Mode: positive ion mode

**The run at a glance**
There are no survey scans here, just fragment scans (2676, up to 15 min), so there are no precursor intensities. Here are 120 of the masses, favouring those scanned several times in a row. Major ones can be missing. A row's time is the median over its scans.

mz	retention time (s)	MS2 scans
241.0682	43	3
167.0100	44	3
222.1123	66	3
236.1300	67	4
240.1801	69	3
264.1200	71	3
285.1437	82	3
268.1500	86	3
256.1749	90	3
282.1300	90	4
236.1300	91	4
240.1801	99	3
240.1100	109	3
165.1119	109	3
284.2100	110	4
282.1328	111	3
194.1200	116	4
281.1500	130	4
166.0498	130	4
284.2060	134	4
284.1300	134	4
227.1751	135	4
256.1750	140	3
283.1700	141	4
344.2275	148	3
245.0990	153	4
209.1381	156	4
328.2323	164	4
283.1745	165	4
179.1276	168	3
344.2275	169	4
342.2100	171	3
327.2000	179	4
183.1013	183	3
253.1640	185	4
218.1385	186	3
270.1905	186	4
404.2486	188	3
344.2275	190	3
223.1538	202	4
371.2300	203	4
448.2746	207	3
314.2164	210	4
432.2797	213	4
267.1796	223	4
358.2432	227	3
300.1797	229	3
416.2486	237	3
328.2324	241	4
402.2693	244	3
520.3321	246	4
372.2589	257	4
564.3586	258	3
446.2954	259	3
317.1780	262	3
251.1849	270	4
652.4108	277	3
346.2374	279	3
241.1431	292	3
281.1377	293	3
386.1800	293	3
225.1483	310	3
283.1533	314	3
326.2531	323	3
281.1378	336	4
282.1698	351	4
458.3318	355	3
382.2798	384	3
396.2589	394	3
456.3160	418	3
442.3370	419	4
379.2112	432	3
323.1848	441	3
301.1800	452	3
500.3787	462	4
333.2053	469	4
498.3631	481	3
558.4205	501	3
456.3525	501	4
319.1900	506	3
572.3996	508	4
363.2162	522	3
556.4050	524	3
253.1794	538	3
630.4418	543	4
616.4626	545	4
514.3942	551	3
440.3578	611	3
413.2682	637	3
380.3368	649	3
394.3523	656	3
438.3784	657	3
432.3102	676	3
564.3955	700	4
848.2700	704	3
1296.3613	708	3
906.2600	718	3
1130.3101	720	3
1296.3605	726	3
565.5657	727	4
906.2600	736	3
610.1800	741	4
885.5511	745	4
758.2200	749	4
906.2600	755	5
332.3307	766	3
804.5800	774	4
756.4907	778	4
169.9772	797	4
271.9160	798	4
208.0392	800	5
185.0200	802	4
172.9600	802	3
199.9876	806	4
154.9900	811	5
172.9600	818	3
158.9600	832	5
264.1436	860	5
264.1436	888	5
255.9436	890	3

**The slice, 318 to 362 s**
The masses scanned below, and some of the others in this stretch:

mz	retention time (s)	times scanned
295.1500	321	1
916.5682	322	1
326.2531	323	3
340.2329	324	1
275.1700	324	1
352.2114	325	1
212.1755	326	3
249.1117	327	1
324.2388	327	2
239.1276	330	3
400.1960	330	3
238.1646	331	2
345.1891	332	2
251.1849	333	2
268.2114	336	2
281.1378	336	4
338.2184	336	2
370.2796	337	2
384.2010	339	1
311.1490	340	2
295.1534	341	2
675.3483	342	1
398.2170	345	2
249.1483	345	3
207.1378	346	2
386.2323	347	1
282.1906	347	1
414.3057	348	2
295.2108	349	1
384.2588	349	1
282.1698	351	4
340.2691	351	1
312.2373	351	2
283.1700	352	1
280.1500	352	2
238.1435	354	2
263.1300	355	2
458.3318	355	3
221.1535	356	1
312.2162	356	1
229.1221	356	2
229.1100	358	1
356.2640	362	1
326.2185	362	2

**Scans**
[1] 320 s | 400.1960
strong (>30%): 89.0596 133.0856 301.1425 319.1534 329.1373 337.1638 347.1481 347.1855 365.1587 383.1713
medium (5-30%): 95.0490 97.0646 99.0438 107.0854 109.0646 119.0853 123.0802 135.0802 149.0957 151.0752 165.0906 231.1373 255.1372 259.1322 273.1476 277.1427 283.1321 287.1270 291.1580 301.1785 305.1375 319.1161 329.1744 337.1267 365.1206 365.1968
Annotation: Ion C19H30NO8+, likely [M+NH4]+ of C19H26O8; structure open.
Annotated peaks:
m/z 89.0596 C4H9O2+
m/z 95.0490 C6H7O+
m/z 97.0646 C6H9O+
m/z 99.0438 C5H7O2+
m/z 107.0854 C8H11+
m/z 109.0646 C7H9O+
m/z 119.0853 C9H11+
m/z 123.0802 C8H11O+
m/z 135.0802 C9H11O+
m/z 149.0957 C10H13O+
m/z 151.0752 C9H11O2+
m/z 165.0906 C10H13O2+
m/z 231.1373 C15H19O2+ (loss of C4H11NO6)
m/z 255.1372 C17H19O2+
m/z 259.1322 C16H19O3+
m/z 273.1476 C17H21O3+
m/z 277.1427 C16H21O4+ (loss of C3H9NO4)
m/z 283.1321 C18H19O3+
m/z 287.1270 C17H19O4+
m/z 291.1580 C17H23O4+ (loss of C2H7NO4)
m/z 301.1425 C18H21O4+
m/z 305.1375 C17H21O5+
m/z 319.1161 C17H19O6+
m/z 319.1534 C18H23O5+
m/z 329.1373 C19H21O5+
m/z 337.1267 C17H21O7+
m/z 337.1638 C18H25O6+ (loss of CH5NO2)
m/z 347.1481 C19H23O6+ (loss of 2 H2O + NH3)
m/z 365.1587 C19H25O7+ (loss of H2O + NH3)

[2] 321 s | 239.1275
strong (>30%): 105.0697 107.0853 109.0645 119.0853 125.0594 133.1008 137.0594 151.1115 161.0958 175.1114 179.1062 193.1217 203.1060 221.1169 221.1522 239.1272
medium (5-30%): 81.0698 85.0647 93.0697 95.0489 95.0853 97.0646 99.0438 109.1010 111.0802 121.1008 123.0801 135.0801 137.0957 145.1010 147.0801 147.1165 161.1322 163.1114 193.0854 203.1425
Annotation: Ion C13H19O4+, likely [M+H]+ of C13H18O4; structure open.
Annotated peaks:
m/z 81.0698 C6H9+ (loss of C7H10O4)
m/z 85.0647 C5H9O+ (loss of C8H10O3)
m/z 93.0697 C7H9+ (loss of C6H10O4)
m/z 95.0489 C6H7O+ (loss of C7H12O3)
m/z 95.0853 C7H11+ (loss of C6H8O4)
m/z 97.0646 C6H9O+ (loss of C7H10O3)
m/z 99.0438 C5H7O2+ (loss of C8H12O2)
m/z 105.0697 C8H9+ (loss of C5H10O4)
m/z 107.0853 C8H11+ (loss of C5H8O4)
m/z 109.0645 C7H9O+ (loss of C6H10O3)
m/z 109.1010 C8H13+ (loss of C5H6O4)
m/z 111.0802 C7H11O+ (loss of C6H8O3)
m/z 119.0853 C9H11+ (loss of C4H8O4)
m/z 123.0801 C8H11O+ (loss of C5H8O3)
m/z 125.0594 C7H9O2+ (loss of C6H10O2)
m/z 135.0801 C9H11O+ (loss of C4H8O3)
m/z 137.0594 C8H9O2+ (loss of C5H10O2)
m/z 137.0957 C9H13O+ (loss of C4H6O3)
m/z 147.0801 C10H11O+ (loss of C3H8O3)
m/z 147.1165 C11H15+ (loss of C2H4O4)
m/z 151.1115 C10H15O+ (loss of C3H4O3)
m/z 161.0958 C11H13O+ (loss of C2H6O3)
m/z 161.1322 C12H17+ (loss of CH2O4)
m/z 163.1114 C11H15O+ (loss of C2H4O3)
m/z 175.1114 C12H15O+ (loss of CH2O2 + H2O)
m/z 179.1062 C11H15O2+ (loss of C2H4O2)
m/z 193.0854 C11H13O3+ (loss of C2H6O)
m/z 193.1217 C12H17O2+ (loss of CH2O2)
m/z 203.1060 C13H15O2+ (loss of 2 H2O)
m/z 221.1169 C13H17O3+ (loss of H2O)
m/z 239.1272 C13H19O4+ (precursor)

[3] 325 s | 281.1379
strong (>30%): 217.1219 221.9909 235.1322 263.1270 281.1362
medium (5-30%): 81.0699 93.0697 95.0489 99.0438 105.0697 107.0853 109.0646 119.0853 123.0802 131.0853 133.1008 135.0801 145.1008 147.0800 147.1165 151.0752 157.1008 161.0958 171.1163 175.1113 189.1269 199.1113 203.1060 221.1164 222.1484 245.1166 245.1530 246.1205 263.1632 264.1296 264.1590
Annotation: Ion C15H21O5+, likely [M+H]+ of C15H20O5; structure open.
Annotated peaks:
m/z 81.0699 C6H9+
m/z 93.0697 C7H9+ (loss of C8H12O5)
m/z 95.0489 C6H7O+ (loss of C9H14O4)
m/z 99.0438 C5H7O2+ (loss of C10H14O3)
m/z 105.0697 C8H9+ (loss of C7H12O5)
m/z 107.0853 C8H11+ (loss of C7H10O5)
m/z 109.0646 C7H9O+ (loss of C8H12O4)
m/z 119.0853 C9H11+ (loss of C6H10O5)
m/z 123.0802 C8H11O+ (loss of C7H10O4)
m/z 131.0853 C10H11+ (loss of C5H10O5)
m/z 135.0801 C9H11O+ (loss of C6H10O4)
m/z 147.0800 C10H11O+ (loss of C5H10O4)
m/z 147.1165 C11H15+ (loss of C4H6O5)
m/z 151.0752 C9H11O2+ (loss of C6H10O3)
m/z 157.1008 C12H13+ (loss of C3H8O5)
m/z 161.0958 C11H13O+ (loss of C4H8O4)
m/z 171.1163 C13H15+ (loss of C2H6O5)
m/z 175.1113 C12H15O+ (loss of C3H6O4)
m/z 189.1269 C13H17O+ (loss of C2H4O4)
m/z 199.1113 C14H15O+
m/z 203.1060 C13H15O2+ (loss of C2H6O3)
m/z 217.1219 C14H17O2+ (loss of CH2O2 + H2O)
m/z 221.1164 C13H17O3+ (loss of C2H4O2)
m/z 235.1322 C14H19O3+ (loss of CH2O2)
m/z 245.1166 C15H17O3+ (loss of 2 H2O)
m/z 263.1270 C15H19O4+ (loss of H2O)
m/z 281.1362 C15H21O5+ (precursor)

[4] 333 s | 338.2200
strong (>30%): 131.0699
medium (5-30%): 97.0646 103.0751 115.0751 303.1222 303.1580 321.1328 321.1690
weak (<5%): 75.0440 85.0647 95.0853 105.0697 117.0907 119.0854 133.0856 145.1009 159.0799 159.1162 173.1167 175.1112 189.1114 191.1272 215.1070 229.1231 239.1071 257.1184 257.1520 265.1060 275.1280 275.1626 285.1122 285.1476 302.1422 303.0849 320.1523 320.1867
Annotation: Low-mass fragments fit 131.0699 C6H11O3+, 115.0751 C6H11O2+, 103.0751 C5H11O2+, 97.0646 C6H9O+. No formula scored well. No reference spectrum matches.

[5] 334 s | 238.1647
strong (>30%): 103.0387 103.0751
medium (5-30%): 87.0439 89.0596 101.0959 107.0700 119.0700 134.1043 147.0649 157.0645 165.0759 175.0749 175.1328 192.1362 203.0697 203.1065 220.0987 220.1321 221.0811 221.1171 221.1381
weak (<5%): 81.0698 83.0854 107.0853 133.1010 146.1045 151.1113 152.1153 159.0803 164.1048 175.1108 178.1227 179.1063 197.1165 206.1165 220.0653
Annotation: Ion C10H24NO5+, likely [M+NH4]+ of C10H20O5; structure open. Likely class: Carboxylic acids and derivatives.
Chance of each structure for C10H20O5 [M+NH4]+:
2-[2-(2-butoxyethoxy)ethoxy]acetic acid, CCCCOCCOCCOCC(=O)O (42%)
not listed (58%)
Annotated peaks:
m/z 81.0698 C6H9+
m/z 83.0854 C6H11+
m/z 87.0439 C4H7O2+
m/z 89.0596 C4H9O2+ (loss of C6H15NO3)
m/z 101.0959 C6H13O+ (loss of C4H11NO4)
m/z 103.0387 C4H7O3+
m/z 103.0751 C5H11O2+ (loss of C5H13NO3)
m/z 107.0700 C4H11O3+ (loss of C6H13NO2)
m/z 119.0700 C5H11O3+ (loss of C5H13NO2)
m/z 165.0759 C6H13O5+ (loss of C4H11N)
m/z 175.1328 C9H19O3+ (loss of CH5NO2)
m/z 221.1381 C10H21O5+ (loss of NH3)

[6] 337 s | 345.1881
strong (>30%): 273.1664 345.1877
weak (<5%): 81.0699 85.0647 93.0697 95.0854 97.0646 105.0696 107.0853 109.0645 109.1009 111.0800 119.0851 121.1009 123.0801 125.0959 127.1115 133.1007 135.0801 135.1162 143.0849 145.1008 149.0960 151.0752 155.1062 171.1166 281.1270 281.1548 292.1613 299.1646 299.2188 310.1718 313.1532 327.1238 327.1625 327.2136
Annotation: Ion C15H30NaO7+, likely [M+Na]+ of C15H30O7; structure open.
Chance of each structure for C15H30O7 [M+Na]+:
CCCCOCCOCCOCCOCCOCCC(=O)O (46%)
CC(O)COC(C)COC(C)COC(C)COCCC(=O)O (4%)
not listed (50%)
Annotated peaks:
m/z 273.1664 C12H26NaO5+ (loss of C3H4O2)
m/z 345.1877 C15H30NaO7+ (precursor)

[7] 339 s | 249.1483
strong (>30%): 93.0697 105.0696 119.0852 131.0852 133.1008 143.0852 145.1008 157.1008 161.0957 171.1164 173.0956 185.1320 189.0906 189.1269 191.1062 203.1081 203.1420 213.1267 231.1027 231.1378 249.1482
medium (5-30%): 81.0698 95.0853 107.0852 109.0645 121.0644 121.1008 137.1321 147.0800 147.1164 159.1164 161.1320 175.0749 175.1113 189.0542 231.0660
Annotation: The ion is C15H21O3+.
Annotated peaks:
m/z 81.0698 C6H9+ (loss of C9H12O3)
m/z 93.0697 C7H9+ (loss of C8H12O3)
m/z 95.0853 C7H11+ (loss of C8H10O3)
m/z 105.0696 C8H9+ (loss of C7H12O3)
m/z 107.0852 C8H11+ (loss of C7H10O3)
m/z 109.0645 C7H9O+ (loss of C8H12O2)
m/z 119.0852 C9H11+ (loss of C6H10O3)
m/z 121.0644 C8H9O+ (loss of C7H12O2)
m/z 131.0852 C10H11+ (loss of C5H10O3)
m/z 137.1321 C10H17+ (loss of C5H4O3)
m/z 143.0852 C11H11+ (loss of C4H10O3)
m/z 147.0800 C10H11O+ (loss of C5H10O2)
m/z 147.1164 C11H15+ (loss of C4H6O3)
m/z 157.1008 C12H13+ (loss of C3H8O3)
m/z 161.0957 C11H13O+ (loss of C4H8O2)
m/z 161.1320 C12H17+ (loss of C3H4O3)
m/z 171.1164 C13H15+ (loss of C2H6O3)
m/z 173.0956 C12H13O+ (loss of C3H8O2)
m/z 175.0749 C11H11O2+ (loss of C4H10O)
m/z 175.1113 C12H15O+ (loss of C3H6O2)
m/z 185.1320 C14H17+ (loss of CH2O2 + H2O)
m/z 189.0906 C12H13O2+ (loss of C3H8O)
m/z 189.1269 C13H17O+ (loss of C2H4O2)
m/z 191.1062 C12H15O2+ (loss of C3H6O)
m/z 203.1420 C14H19O+ (loss of CH2O2)
m/z 213.1267 C15H17O+ (loss of 2 H2O)
m/z 231.1378 C15H19O2+ (loss of H2O)
m/z 249.1482 C15H21O3+ (precursor)

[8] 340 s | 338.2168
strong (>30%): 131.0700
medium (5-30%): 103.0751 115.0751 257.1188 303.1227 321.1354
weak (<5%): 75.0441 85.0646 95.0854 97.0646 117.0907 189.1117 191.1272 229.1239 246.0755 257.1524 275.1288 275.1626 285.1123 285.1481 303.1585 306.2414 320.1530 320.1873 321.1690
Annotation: Ion C15H32NO7+, likely [M+NH4]+ of C15H28O7; structure open.
Annotated peaks:
m/z 103.0751 C5H11O2+
m/z 115.0751 C6H11O2+
m/z 131.0700 C6H11O3+

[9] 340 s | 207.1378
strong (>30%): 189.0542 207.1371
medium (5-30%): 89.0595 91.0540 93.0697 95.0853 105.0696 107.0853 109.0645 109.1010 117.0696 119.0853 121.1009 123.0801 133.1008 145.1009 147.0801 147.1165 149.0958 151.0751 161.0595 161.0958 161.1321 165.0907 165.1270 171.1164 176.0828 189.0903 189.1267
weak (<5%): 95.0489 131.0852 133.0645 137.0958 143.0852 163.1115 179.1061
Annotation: The ion is C13H19O2+. May be an in-source fragment.
Annotated peaks:
m/z 91.0540 C7H7+ (loss of C6H12O2)
m/z 93.0697 C7H9+ (loss of C6H10O2)
m/z 95.0489 C6H7O+ (loss of C7H12O)
m/z 95.0853 C7H11+ (loss of C6H8O2)
m/z 105.0696 C8H9+ (loss of C5H10O2)
m/z 107.0853 C8H11+ (loss of C5H8O2)
m/z 109.0645 C7H9O+ (loss of C6H10O)
m/z 109.1010 C8H13+ (loss of C5H6O2)
m/z 117.0696 C9H9+ (loss of C4H10O2)
m/z 119.0853 C9H11+ (loss of C4H8O2)
m/z 123.0801 C8H11O+ (loss of C5H8O)
m/z 131.0852 C10H11+ (loss of C3H8O2)
m/z 133.0645 C9H9O+ (loss of C4H10O)
m/z 137.0958 C9H13O+ (loss of C4H6O)
m/z 143.0852 C11H11+
m/z 147.0801 C10H11O+ (loss of C3H8O)
m/z 147.1165 C11H15+ (loss of C2H4O2)
m/z 149.0958 C10H13O+ (loss of C3H6O)
m/z 151.0751 C9H11O2+ (loss of C4H8)
m/z 161.0958 C11H13O+ (loss of C2H6O)
m/z 161.1321 C12H17+ (loss of CH2O2)
m/z 163.1115 C11H15O+ (loss of C2H4O)
m/z 165.0907 C10H13O2+ (loss of C3H6)
m/z 165.1270 C11H17O+ (loss of C2H2O)
m/z 171.1164 C13H15+ (loss of 2 H2O)
m/z 179.1061 C11H15O2+ (loss of C2H4)
m/z 189.1267 C13H17O+ (loss of H2O)
m/z 207.1371 C13H19O2+ (precursor)

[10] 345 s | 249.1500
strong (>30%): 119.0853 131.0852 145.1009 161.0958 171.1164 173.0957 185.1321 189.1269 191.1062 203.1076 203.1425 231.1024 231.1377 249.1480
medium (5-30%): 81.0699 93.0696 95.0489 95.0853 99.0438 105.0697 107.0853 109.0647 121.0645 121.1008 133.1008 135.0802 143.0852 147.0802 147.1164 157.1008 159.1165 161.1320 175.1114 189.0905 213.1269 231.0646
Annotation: Neutral losses: C2H6O to 203.1076. Low-mass fragments fit 171.1164 C13H15+, 161.1320 C12H17+, 157.1008 C12H13+, 147.1164 C11H15+, 143.0852 C11H11+, 135.0802 C9H11O+, 131.0852 C10H11+, 121.0645 C8H9O+, 119.0853 C9H11+, 109.0647 C7H9O+, 107.0853 C8H11+, 105.0697 C8H9+, 99.0438 C5H7O2+, 95.0853 C7H11+, 95.0489 C6H7O+, 93.0696 C7H9+, 81.0699 C6H9+. No formula scored well. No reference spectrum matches.

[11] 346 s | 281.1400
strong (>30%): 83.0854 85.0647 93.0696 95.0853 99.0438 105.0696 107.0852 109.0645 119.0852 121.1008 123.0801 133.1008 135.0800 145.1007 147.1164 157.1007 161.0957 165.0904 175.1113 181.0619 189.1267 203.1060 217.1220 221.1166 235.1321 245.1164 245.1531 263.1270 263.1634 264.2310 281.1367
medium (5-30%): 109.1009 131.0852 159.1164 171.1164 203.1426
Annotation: Ion formula probably C15H21O5+.
Annotated peaks:
m/z 83.0854 C6H11+ (loss of C9H10O5)
m/z 85.0647 C5H9O+ (loss of C10H12O4)
m/z 93.0696 C7H9+ (loss of C8H12O5)
m/z 95.0853 C7H11+ (loss of C8H10O5)
m/z 99.0438 C5H7O2+ (loss of C10H14O3)
m/z 105.0696 C8H9+ (loss of C7H12O5)
m/z 107.0852 C8H11+ (loss of C7H10O5)
m/z 109.0645 C7H9O+ (loss of C8H12O4)
m/z 109.1009 C8H13+ (loss of C7H8O5)
m/z 119.0852 C9H11+ (loss of C6H10O5)
m/z 123.0801 C8H11O+ (loss of C7H10O4)
m/z 131.0852 C10H11+ (loss of C5H10O5)
m/z 135.0800 C9H11O+ (loss of C6H10O4)
m/z 147.1164 C11H15+ (loss of C4H6O5)
m/z 157.1007 C12H13+ (loss of C3H8O5)
m/z 161.0957 C11H13O+ (loss of C4H8O4)
m/z 165.0904 C10H13O2+ (loss of C5H8O3)
m/z 171.1164 C13H15+ (loss of C2H6O5)
m/z 175.1113 C12H15O+ (loss of C3H6O4)
m/z 189.1267 C13H17O+ (loss of C2H4O4)
m/z 203.1060 C13H15O2+ (loss of C2H6O3)
m/z 203.1426 C14H19O+ (loss of CH2O4)
m/z 217.1220 C14H17O2+ (loss of CH2O2 + H2O)
m/z 221.1166 C13H17O3+ (loss of C2H4O2)
m/z 235.1321 C14H19O3+ (loss of CH2O2)
m/z 245.1164 C15H17O3+ (loss of 2 H2O)
m/z 263.1270 C15H19O4+ (loss of H2O)
m/z 281.1367 C15H21O5+ (precursor)

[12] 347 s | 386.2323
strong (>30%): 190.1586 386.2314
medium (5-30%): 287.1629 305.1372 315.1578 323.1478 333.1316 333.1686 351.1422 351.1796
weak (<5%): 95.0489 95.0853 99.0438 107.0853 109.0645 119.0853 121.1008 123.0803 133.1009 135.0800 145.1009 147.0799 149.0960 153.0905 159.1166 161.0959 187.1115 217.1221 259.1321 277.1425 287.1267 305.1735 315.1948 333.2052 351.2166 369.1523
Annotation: The ion is C23H32NO4+. This ion alone may not settle the call.
Annotated peaks:
m/z 95.0489 C6H7O+
m/z 95.0853 C7H11+
m/z 99.0438 C5H7O2+
m/z 107.0853 C8H11+
m/z 109.0645 C7H9O+
m/z 119.0853 C9H11+
m/z 123.0803 C8H11O+
m/z 135.0800 C9H11O+
m/z 147.0799 C10H11O+
m/z 149.0960 C10H13O+
m/z 153.0905 C9H13O2+
m/z 161.0959 C11H13O+
m/z 187.1115 C13H15O+ (loss of C10H17NO3)
m/z 190.1586 C13H20N+ (loss of C10H12O4)
m/z 217.1221 C14H17O2+ (loss of C9H15NO2)
m/z 259.1321 C16H19O3+ (loss of C7H13NO)
m/z 277.1425 C16H21O4+ (loss of C7H11N)
m/z 287.1267 C17H19O4+ (loss of C6H13N)
m/z 287.1629 C18H23O3+ (loss of C5H9NO)
m/z 305.1735 C18H25O4+ (loss of C5H7N)
m/z 315.1578 C19H23O4+ (loss of C4H9N)
m/z 315.1948 C20H27O3+ (loss of C3H5NO)
m/z 333.2052 C20H29O4+ (loss of C3H3N)
m/z 386.2314 C23H32NO4+ (precursor)

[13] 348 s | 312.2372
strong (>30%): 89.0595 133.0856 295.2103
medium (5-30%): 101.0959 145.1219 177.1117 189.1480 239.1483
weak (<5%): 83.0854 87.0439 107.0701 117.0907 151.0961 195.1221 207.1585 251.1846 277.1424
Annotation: [M+NH4]+ of C14H30O6, probably 2-[2-[2-[2-(2-butoxyethoxy)ethoxy]ethoxy]ethoxy]ethanol, CCCCOCCOCCOCCOCCOCCO. Likely class: Organooxygen compounds.
Chance of each structure for C14H30O6 [M+NH4]+:
2-[2-[2-[2-(2-butoxyethoxy)ethoxy]ethoxy]ethoxy]ethanol, CCCCOCCOCCOCCOCCOCCO (73%)
not listed (27%)
Annotated peaks:
m/z 83.0854 C6H11+
m/z 89.0595 C4H9O2+ (piece *CCOCCO)
m/z 101.0959 C6H13O+ (piece *CCOCCCC)
m/z 145.1219 C8H17O2+ (piece *CCOCCOCCCC)
m/z 239.1483 C10H23O6+ (piece *OCCOCCOCCOCCOCCO)
m/z 295.2103 C14H31O6+ (loss of NH3)

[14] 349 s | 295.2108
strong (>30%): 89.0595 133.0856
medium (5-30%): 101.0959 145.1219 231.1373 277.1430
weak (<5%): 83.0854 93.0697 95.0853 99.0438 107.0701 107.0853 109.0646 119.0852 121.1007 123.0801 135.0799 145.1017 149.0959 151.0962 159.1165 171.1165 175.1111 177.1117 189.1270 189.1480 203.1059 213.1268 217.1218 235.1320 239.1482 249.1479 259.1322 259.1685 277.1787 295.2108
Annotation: Comes out with scan 13, and the two masses fit one molecule, C14H30O6, as [M+NH4]+ there and [M+H]+ here. Tentatively 2-[2-[2-[2-(2-butoxyethoxy)ethoxy]ethoxy]ethoxy]ethanol, CCCCOCCOCCOCCOCCOCCO or a related isomer (C14H30O6, [M+H]+).
Chance of each structure for C14H30O6 [M+H]+:
2-[2-[2-[2-(2-butoxyethoxy)ethoxy]ethoxy]ethoxy]ethanol, CCCCOCCOCCOCCOCCOCCO (41%)
not listed (59%)
Annotated peaks:
m/z 83.0854 C6H11+
m/z 89.0595 C4H9O2+
m/z 101.0959 C6H13O+ (loss of C8H18O5)
m/z 145.1219 C8H17O2+ (loss of C6H14O4)
m/z 177.1117 C8H17O4+ (loss of C6H14O2)
m/z 295.2108 C14H31O6+ (precursor)

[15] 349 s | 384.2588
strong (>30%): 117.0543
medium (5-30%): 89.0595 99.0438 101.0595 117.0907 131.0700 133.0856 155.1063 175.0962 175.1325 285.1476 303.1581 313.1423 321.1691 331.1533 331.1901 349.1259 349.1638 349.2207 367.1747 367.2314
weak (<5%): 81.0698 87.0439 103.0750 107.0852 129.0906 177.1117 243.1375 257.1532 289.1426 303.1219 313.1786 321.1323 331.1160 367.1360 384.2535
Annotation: Ion C17H38NO8+, likely [M+NH4]+ of C17H34O8; structure open. Likely class: Carboxylic acids and derivatives.
Annotated peaks:
m/z 89.0595 C4H9O2+
m/z 99.0438 C5H7O2+
m/z 101.0595 C5H9O2+
m/z 117.0543 C5H9O3+
m/z 117.0907 C6H13O2+
m/z 131.0700 C6H11O3+
m/z 155.1063 C9H15O2+
m/z 175.0962 C8H15O4+
m/z 175.1325 C9H19O3+
m/z 177.1117 C8H17O4+
m/z 349.2207 C17H33O7+ (loss of H2O + NH3)
m/z 367.2314 C17H35O8+ (loss of NH3)

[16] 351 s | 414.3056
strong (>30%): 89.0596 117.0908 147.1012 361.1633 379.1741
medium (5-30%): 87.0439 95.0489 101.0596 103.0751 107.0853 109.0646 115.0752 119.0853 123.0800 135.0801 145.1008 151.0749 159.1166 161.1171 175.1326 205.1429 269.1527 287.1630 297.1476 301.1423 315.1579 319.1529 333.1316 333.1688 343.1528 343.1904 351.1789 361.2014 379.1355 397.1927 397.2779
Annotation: Ion C19H44NO8+, likely [M+NH4]+ of C19H40O8; structure open. Likely class: Organooxygen compounds.
Chance of each structure for C19H40O8 [M+NH4]+:
OCCCOCCCOCCCOCCCOCCCOCCOCCO (in silico) (10%)
not listed (90%)
Annotated peaks:
m/z 87.0439 C4H7O2+
m/z 89.0596 C4H9O2+
m/z 95.0489 C6H7O+
m/z 101.0596 C5H9O2+
m/z 103.0751 C5H11O2+
m/z 107.0853 C8H11+
m/z 109.0646 C7H9O+
m/z 115.0752 C6H11O2+
m/z 117.0908 C6H13O2+
m/z 119.0853 C9H11+
m/z 123.0800 C8H11O+
m/z 135.0801 C9H11O+
m/z 147.1012 C7H15O3+
m/z 151.0749 C9H11O2+
m/z 161.1171 C8H17O3+
m/z 175.1326 C9H19O3+
m/z 205.1429 C10H21O4+
m/z 397.2779 C19H41O8+ (loss of NH3)

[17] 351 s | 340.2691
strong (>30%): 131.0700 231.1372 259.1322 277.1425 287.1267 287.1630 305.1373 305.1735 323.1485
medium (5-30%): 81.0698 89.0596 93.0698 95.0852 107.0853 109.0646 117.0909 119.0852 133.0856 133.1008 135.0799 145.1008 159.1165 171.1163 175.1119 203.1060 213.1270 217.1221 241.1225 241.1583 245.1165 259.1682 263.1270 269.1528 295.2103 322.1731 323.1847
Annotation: Neutral losses: C2H7N to 295.2103. Low-mass fragments fit 135.0799 C9H11O+, 131.0700 C6H11O3+, 119.0852 C9H11+, 117.0909 C6H13O2+, 109.0646 C7H9O+, 107.0853 C8H11+, 95.0852 C7H11+, 93.0698 C7H9+, 89.0596 C4H9O2+, 81.0698 C6H9+. No formula scored well. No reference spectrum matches.

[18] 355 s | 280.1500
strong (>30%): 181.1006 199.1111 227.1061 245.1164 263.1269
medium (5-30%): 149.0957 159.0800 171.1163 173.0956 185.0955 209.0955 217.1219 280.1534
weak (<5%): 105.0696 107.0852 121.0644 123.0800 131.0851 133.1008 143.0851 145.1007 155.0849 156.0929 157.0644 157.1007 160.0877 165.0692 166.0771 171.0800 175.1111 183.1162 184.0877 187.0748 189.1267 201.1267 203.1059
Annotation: No formula scored well. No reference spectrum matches.

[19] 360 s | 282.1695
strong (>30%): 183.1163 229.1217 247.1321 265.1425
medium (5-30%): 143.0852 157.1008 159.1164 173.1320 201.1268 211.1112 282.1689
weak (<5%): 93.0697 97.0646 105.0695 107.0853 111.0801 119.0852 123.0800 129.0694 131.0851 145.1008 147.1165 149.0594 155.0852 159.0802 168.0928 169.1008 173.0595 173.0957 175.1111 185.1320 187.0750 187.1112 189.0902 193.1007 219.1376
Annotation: The ion is C15H24NO4+. Likely class: Prenol lipids.
Annotated peaks:
m/z 143.0852 C11H11+
m/z 157.1008 C12H13+
m/z 173.1320 C13H17+ (loss of C2H7NO4)
m/z 183.1163 C14H15+
m/z 187.1112 C13H15O+
m/z 201.1268 C14H17O+
m/z 211.1112 C15H15O+
m/z 229.1217 C15H17O2+ (loss of 2 H2O + NH3)
m/z 247.1321 C15H19O3+ (loss of H2O + NH3)
m/z 265.1425 C15H21O4+ (loss of NH3)
m/z 282.1689 C15H24NO4+ (precursor)

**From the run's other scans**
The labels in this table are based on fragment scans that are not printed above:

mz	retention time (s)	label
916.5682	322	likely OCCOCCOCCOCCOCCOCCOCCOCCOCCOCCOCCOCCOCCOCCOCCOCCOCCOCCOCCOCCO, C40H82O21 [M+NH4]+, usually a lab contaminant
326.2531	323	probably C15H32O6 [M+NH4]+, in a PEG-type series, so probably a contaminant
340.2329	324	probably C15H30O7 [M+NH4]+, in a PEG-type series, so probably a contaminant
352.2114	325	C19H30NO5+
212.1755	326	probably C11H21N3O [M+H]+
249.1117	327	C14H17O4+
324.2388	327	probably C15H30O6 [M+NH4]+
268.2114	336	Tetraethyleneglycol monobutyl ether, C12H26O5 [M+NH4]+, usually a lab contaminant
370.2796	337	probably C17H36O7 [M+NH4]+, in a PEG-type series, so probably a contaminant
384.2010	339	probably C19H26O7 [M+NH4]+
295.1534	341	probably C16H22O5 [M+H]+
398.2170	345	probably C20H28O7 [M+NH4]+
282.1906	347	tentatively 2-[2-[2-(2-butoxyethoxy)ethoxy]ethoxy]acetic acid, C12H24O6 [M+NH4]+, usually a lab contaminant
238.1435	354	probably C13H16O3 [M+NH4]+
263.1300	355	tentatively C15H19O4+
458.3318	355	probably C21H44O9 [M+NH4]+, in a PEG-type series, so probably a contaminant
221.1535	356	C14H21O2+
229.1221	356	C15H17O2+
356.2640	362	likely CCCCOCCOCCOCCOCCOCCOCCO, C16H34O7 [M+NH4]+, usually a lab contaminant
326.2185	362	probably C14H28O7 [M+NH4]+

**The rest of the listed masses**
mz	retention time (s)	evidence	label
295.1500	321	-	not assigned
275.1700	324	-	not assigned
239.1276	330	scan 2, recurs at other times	probably C13H18O4 [M+H]+ (perhaps background, or a peak's tail)
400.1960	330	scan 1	probably C19H26O8 [M+NH4]+
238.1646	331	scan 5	probably C10H20O5 [M+NH4]+
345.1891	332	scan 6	probably C15H30O7 [M+Na]+
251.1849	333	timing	probably [M+H]+ of the molecule that gives 268.2114 (Tetraethyleneglycol monobutyl ether), usually a lab contaminant
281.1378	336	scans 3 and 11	probably C15H20O5 [M+H]+
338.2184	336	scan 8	probably C15H28O7 [M+NH4]+
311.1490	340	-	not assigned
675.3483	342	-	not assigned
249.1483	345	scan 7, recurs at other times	C15H21O3+ (perhaps background, or a peak's tail)
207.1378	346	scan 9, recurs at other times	C13H19O2+ (perhaps background, or a peak's tail)
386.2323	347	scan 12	probably C23H32NO4+
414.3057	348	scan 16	probably C19H40O8 [M+NH4]+, in a PEG-type series, so probably a contaminant
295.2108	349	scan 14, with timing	probably [M+H]+ of the molecule that gives 312.2373 (C14H30O6), usually a lab contaminant
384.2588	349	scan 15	probably C17H34O8 [M+NH4]+, in a PEG-type series, so probably a contaminant
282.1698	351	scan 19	C15H24NO4+
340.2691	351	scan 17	not assigned
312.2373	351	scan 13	likely 2-[2-[2-[2-(2-butoxyethoxy)ethoxy]ethoxy]ethoxy]ethanol, C14H30O6 [M+NH4]+, usually a lab contaminant
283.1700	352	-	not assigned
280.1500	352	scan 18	not assigned
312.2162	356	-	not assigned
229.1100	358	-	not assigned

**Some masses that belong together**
- At 336 s, 2 masses probably come from one molecule, Tetraethyleneglycol monobutyl ether (C12H26O5), usually a lab contaminant: 268.2114 [M+NH4]+ and 251.1849 [M+H]+.
- At 351 s, 2 masses probably come from one molecule, likely 2-[2-[2-[2-(2-butoxyethoxy)ethoxy]ethoxy]ethoxy]ethanol (C14H30O6), usually a lab contaminant: 312.2373 [M+NH4]+ and 295.2108 [M+H]+.